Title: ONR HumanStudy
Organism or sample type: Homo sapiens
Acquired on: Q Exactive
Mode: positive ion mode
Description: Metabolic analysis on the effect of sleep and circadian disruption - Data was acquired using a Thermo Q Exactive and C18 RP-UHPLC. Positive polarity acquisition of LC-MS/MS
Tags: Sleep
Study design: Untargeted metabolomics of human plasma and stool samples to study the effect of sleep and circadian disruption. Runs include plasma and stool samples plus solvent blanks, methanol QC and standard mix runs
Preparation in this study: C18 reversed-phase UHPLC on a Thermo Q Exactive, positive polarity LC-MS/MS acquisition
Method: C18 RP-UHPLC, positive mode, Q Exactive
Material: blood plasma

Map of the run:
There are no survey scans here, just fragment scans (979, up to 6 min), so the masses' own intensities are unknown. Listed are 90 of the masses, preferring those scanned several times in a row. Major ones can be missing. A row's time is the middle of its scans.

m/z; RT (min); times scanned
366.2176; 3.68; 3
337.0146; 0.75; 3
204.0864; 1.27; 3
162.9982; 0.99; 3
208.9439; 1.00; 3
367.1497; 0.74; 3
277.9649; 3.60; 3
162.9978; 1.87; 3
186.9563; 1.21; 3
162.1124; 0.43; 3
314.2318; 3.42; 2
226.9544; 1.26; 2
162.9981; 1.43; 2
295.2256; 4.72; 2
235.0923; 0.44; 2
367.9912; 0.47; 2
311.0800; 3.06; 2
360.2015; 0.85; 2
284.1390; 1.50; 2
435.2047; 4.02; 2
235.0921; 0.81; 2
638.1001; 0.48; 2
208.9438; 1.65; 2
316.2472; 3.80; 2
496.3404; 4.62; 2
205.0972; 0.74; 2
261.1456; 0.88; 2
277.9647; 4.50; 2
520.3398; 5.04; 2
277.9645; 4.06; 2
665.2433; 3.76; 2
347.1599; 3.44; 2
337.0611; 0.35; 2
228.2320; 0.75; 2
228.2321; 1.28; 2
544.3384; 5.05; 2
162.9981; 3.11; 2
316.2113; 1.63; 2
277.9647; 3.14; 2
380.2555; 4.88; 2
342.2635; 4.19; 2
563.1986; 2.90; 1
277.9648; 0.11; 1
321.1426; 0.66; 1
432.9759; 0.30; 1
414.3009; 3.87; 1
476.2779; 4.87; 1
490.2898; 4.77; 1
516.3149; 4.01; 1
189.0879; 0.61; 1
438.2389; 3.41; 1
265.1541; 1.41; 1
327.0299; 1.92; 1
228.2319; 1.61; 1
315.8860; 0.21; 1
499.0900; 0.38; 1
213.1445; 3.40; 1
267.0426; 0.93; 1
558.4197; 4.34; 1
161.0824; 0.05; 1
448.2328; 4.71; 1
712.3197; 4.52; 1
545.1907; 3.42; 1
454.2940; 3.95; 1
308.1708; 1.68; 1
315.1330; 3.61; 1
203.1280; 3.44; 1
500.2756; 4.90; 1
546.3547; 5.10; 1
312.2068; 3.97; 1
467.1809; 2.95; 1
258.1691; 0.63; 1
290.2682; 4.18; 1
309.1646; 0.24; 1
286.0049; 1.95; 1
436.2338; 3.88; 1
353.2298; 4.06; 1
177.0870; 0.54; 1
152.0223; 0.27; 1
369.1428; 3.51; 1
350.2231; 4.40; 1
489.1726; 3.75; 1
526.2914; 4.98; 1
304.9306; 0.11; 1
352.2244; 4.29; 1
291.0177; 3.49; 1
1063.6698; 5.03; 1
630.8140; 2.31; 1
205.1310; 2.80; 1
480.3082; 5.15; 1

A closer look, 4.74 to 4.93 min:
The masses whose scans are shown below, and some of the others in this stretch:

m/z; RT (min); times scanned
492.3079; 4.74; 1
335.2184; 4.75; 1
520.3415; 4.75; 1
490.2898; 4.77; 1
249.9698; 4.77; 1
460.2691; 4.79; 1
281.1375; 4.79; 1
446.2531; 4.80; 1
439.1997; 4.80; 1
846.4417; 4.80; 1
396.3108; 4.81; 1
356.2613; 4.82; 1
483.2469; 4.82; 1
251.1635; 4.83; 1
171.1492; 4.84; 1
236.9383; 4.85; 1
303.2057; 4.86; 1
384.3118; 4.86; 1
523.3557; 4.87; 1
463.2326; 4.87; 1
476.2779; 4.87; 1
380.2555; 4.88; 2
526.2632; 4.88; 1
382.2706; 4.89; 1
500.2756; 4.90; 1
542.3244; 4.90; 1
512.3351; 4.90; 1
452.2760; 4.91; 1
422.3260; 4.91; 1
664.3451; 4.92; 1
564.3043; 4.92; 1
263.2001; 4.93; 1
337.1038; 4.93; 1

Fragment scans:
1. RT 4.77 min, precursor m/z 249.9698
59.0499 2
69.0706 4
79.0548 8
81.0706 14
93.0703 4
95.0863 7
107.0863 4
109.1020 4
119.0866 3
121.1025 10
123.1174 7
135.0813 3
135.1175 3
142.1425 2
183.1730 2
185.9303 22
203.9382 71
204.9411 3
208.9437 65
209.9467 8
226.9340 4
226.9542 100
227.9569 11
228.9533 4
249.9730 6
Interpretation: No annotation.

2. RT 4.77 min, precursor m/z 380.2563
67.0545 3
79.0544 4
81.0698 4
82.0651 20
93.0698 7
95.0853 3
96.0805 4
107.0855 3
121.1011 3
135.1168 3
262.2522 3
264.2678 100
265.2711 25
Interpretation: Probably SPBP 18:1;O2, C18H38NO5P, as [M+H]+.

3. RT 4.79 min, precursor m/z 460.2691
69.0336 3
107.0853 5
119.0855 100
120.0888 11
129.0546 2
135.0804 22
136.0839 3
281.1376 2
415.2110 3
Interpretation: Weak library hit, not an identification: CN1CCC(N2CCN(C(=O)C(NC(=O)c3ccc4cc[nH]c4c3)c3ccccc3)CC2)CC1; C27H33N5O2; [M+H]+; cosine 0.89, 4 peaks. Low-mass fragments fit 119.0855 C9H11+.

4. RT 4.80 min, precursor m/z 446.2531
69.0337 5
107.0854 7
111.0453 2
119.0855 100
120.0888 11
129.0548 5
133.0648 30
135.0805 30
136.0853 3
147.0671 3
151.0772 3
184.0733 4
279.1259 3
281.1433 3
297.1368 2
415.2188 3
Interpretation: Ion C25H36NO6+, likely [M+NH4]+ of C25H32O6; structure open.
Fragment ions: 135.0805: C9H11O+ | 133.0648: C9H9O+ | 129.0548: C6H9O3+ | 119.0855: C9H11+ | 107.0854: C8H11+ | 69.0337: C4H5O+
Possible structures for C25H32O6 [M+NH4]+ (probability): Cc1ccc(C2OC(C(O)CO)C3OC(c4ccc(C)c(C)c4)OC(C)C3O2)cc1C 13% | Cc1ccc(C2OC3COC(c4ccc(C(C)C)cc4)OC3C(C(O)CO)O2)cc1C 9% | Cc1ccc(C2OCC3OC(c4ccc(C(C)C)cc4)OC(C(O)CO)C3O2)cc1C 5% | not listed 73%

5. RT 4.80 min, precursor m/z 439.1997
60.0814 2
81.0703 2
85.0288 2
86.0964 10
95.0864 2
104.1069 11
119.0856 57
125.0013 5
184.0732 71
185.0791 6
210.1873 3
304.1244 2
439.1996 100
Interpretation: Low-mass fragments fit 119.0856 C9H11+, 104.1069 C5H14NO+, 86.0964 C5H12N+.

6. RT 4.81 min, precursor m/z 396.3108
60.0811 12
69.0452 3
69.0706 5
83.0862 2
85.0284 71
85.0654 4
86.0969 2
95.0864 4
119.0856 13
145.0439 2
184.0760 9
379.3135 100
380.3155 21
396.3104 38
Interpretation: Best ion formula, uncertain: C23H42NO4+.

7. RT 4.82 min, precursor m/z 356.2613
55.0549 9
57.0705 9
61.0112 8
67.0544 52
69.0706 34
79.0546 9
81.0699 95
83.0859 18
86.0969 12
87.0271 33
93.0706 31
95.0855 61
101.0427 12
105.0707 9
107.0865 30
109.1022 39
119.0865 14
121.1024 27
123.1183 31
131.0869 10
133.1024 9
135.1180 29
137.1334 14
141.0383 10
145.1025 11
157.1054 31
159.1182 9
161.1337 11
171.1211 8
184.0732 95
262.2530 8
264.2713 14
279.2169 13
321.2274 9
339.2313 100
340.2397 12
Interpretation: Low-mass fragments fit 137.1334 C10H17+, 119.0865 C9H11+, 105.0707 C8H9+, 95.0855 C7H11+, 93.0706 C7H9+, 86.0969 C5H12N+, 83.0859 C6H11+, 81.0699 C6H9+, 79.0546 C6H7+, 69.0706 C5H9+, 67.0544 C5H7+, 57.0705 C4H9+, 55.0549 C4H7+.

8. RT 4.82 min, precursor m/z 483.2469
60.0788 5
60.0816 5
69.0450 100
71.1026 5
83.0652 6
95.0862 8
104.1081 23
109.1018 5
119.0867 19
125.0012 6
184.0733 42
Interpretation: Low-mass fragments fit 95.0862 C7H11+, 69.0450 C3H5N2+, 60.0816 C3H10N+.

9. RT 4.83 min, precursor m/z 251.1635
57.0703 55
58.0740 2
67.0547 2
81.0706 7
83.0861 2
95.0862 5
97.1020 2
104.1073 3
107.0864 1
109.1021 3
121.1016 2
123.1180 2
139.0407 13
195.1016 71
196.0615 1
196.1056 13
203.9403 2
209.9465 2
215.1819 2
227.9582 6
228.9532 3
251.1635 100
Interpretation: Tentatively 3,5-Di-Tert-Butyl-4-Hydroxybenzoic Acid, CC(C)(C)c1cc(C(=O)O)cc(C(C)(C)C)c1O (C15H22O3, [M+H]+). Likely class: Benzene and substituted derivatives.
Fragment ions: 251.1635: C15H23O3+ precursor | 195.1016: C11H15O3+ (loss of C4H8) | 95.0862: C7H11+ | 81.0706: C6H9+ | 57.0703: C4H9+
Possible structures for C15H22O3 [M+H]+ (probability): 3,5-Di-Tert-Butyl-4-Hydroxybenzoic Acid, CC(C)(C)c1cc(C(=O)O)cc(C(C)(C)C)c1O 69% | not listed 31%

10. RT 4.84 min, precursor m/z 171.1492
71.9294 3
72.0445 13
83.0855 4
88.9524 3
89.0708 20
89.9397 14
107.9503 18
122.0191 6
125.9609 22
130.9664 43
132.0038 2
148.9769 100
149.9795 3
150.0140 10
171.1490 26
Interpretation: Best ion formula, uncertain: C9H19N2O+. Much of the strong signal is not assigned to this ion.

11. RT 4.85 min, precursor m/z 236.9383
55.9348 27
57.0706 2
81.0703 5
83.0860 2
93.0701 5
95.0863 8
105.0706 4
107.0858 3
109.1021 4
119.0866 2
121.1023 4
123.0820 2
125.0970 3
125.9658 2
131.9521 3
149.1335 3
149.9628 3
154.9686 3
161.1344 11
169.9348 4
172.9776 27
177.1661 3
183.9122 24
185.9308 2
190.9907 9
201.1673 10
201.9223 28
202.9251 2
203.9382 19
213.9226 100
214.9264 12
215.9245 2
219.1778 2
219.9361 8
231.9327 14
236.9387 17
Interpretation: Likely inorganic or metal-containing ion.

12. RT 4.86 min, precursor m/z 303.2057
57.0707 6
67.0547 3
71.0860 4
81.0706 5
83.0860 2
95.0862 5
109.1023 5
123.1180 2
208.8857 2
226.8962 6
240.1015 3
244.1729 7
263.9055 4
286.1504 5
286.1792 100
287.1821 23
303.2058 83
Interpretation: Best ion formula, uncertain: C18H27N2O2+.
Fragment ions: 303.2058: C18H27N2O2+ precursor | 286.1792: C18H24NO2+ (loss of NH3) | 95.0862: C7H11+ | 81.0706: C6H9+ | 57.0707: C4H9+

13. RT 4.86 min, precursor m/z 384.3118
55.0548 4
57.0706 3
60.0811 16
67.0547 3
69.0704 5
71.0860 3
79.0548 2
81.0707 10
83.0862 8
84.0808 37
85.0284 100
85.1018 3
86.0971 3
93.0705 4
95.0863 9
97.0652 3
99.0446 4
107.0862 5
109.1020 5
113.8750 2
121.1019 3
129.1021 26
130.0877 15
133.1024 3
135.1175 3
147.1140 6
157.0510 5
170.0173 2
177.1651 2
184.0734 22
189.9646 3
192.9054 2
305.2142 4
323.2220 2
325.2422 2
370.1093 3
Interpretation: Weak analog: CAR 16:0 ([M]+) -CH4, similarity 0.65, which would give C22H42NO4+. Tentative formulas, best first: C22H42NO4+, score 0.46. Low-mass fragments fit 95.0863 C7H11+, 85.0284 C4H5O2+, 84.0808 C5H10N+, 83.0862 C6H11+, 81.0707 C6H9+, 69.0704 C5H9+, 60.0811 C3H10N+.

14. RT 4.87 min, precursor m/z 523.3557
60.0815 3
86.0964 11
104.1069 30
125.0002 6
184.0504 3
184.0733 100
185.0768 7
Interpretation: Low-mass fragments fit 104.1069 C5H14NO+, 86.0964 C5H12N+.

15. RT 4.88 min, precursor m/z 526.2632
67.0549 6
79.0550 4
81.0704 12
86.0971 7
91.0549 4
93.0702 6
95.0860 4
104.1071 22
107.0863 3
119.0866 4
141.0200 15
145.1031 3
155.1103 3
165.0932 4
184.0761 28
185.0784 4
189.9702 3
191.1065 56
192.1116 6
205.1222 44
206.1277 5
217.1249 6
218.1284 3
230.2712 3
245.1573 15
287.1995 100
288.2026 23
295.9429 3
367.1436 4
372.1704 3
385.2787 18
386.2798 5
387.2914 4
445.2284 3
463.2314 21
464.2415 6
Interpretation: Best ion formula, uncertain: C26H40NO10+.
Fragment ions: 463.2314: C25H35O8+ (loss of CH5NO2) | 287.1995: C19H27O2+ | 205.1222: C13H17O2+ | 191.1065: C12H15O2+ | 184.0761: C12H10NO+ | 95.0860: C7H11+ | 93.0702: C7H9+ | 81.0704: C6H9+ | 79.0550: C6H7+ | 67.0549: C5H7+

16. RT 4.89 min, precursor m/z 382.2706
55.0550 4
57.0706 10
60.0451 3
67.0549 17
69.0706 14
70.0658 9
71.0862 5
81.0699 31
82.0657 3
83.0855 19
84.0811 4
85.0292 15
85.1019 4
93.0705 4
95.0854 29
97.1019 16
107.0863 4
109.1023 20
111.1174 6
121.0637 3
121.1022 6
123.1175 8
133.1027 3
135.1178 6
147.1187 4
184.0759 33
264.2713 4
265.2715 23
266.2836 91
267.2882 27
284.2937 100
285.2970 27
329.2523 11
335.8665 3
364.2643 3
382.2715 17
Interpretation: A weak lead: SPBP 18:0;O2, C18H40NO5P, [M+H]+.
Fragment ions: 382.2715: C18H41NO5P+ precursor | 284.2937: C18H38NO+ (loss of H3PO4) | 123.1175: C9H15+ | 111.1174: C8H15+ | 97.1019: C7H13+ | 95.0854: C7H11+ | 93.0705: C7H9+ | 85.1019: C6H13+ | 85.0292: C4H5O2+ | 84.0811: C5H10N+ | 83.0855: C6H11+ | 81.0699: C6H9+ | 71.0862: C5H11+ | 70.0658: C4H8N+ | 69.0706: C5H9+ | 67.0549: C5H7+ | 57.0706: C4H9+ | 55.0550: C4H7+

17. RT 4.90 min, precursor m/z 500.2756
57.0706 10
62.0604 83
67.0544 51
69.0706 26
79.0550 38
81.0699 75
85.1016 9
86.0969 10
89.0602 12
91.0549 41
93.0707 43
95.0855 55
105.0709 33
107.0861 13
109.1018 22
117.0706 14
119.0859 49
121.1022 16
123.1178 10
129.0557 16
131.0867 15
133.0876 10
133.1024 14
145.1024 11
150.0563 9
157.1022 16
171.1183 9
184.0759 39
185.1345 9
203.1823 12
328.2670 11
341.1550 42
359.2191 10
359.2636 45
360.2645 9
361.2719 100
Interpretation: Best ion formula, uncertain: C25H43NO7P+.
Fragment ions: 361.2719: C23H37O3+ | 359.2191: C15H36O7P+ | 184.0759: C12H10NO+ | 119.0859: C9H11+ | 117.0706: C9H9+ | 109.1018: C8H13+ | 107.0861: C8H11+ | 95.0855: C7H11+ | 93.0707: C7H9+ | 91.0549: C7H7+ | 86.0969: C5H12N+ | 85.1016: C6H13+ | 81.0699: C6H9+ | 79.0550: C6H7+ | 69.0706: C5H9+ | 67.0544: C5H7+ | 62.0604: C2H8NO+ | 57.0706: C4H9+

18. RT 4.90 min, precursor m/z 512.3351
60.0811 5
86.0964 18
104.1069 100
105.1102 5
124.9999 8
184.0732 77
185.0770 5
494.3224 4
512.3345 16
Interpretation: A weak lead: LPC 16:0;O, C24H50NO8P, [M+H]+.
Fragment ions: 512.3345: C24H51NO8P+ precursor | 494.3224: C24H49NO7P+ (loss of H2O) | 184.0732: C5H15NO4P+ | 124.9999: C2H6O4P+ | 104.1069: C5H14NO+ | 86.0964: C5H12N+ | 60.0811: C3H10N+

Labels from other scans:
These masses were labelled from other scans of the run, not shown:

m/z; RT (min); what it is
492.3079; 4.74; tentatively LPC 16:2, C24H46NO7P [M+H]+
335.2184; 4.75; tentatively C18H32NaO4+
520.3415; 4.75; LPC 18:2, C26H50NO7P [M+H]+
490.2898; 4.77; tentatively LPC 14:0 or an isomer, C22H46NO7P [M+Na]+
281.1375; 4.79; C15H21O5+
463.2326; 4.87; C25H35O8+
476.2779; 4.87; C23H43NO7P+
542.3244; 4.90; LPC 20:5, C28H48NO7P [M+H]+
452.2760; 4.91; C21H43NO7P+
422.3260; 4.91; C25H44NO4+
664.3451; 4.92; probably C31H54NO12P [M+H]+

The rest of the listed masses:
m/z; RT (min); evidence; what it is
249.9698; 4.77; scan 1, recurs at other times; unlabelled (perhaps background, or a peak's tail)
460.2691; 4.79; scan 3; unlabelled
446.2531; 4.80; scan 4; probably C25H32O6 [M+NH4]+
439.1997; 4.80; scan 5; unlabelled
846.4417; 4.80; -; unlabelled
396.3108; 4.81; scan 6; tentatively C23H42NO4+
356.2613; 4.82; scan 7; unlabelled
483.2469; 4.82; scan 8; unlabelled
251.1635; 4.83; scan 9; tentatively 3,5-Di-Tert-Butyl-4-Hydroxybenzoic Acid, C15H22O3 [M+H]+, usually a lab contaminant
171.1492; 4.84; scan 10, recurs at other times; tentatively C9H19N2O+ (the spectrum may be mixed) (perhaps background, or a peak's tail)
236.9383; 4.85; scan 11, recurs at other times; probably an inorganic or metal-containing ion (perhaps background, or a peak's tail)
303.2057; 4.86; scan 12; tentatively C18H27N2O2+
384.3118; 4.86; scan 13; unlabelled
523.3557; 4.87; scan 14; unlabelled
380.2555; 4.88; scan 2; likely SPBP 18:1;O2, C18H38NO5P [M+H]+
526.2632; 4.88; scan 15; tentatively C26H40NO10+
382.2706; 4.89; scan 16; tentatively SPBP 18:0;O2, C18H40NO5P [M+H]+
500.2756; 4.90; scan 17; tentatively C25H43NO7P+
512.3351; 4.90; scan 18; tentatively LPC 16:0;O, C24H50NO8P [M+H]+
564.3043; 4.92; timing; probably [M+Na]+ of the molecule that gives 542.3244 (LPC 20:5)
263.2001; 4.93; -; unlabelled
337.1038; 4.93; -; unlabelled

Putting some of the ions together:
- At 4.90 min, 2 masses probably come from one molecule, LPC 20:5 (C28H48NO7P): 542.3244 [M+H]+ and 564.3043 [M+Na]+.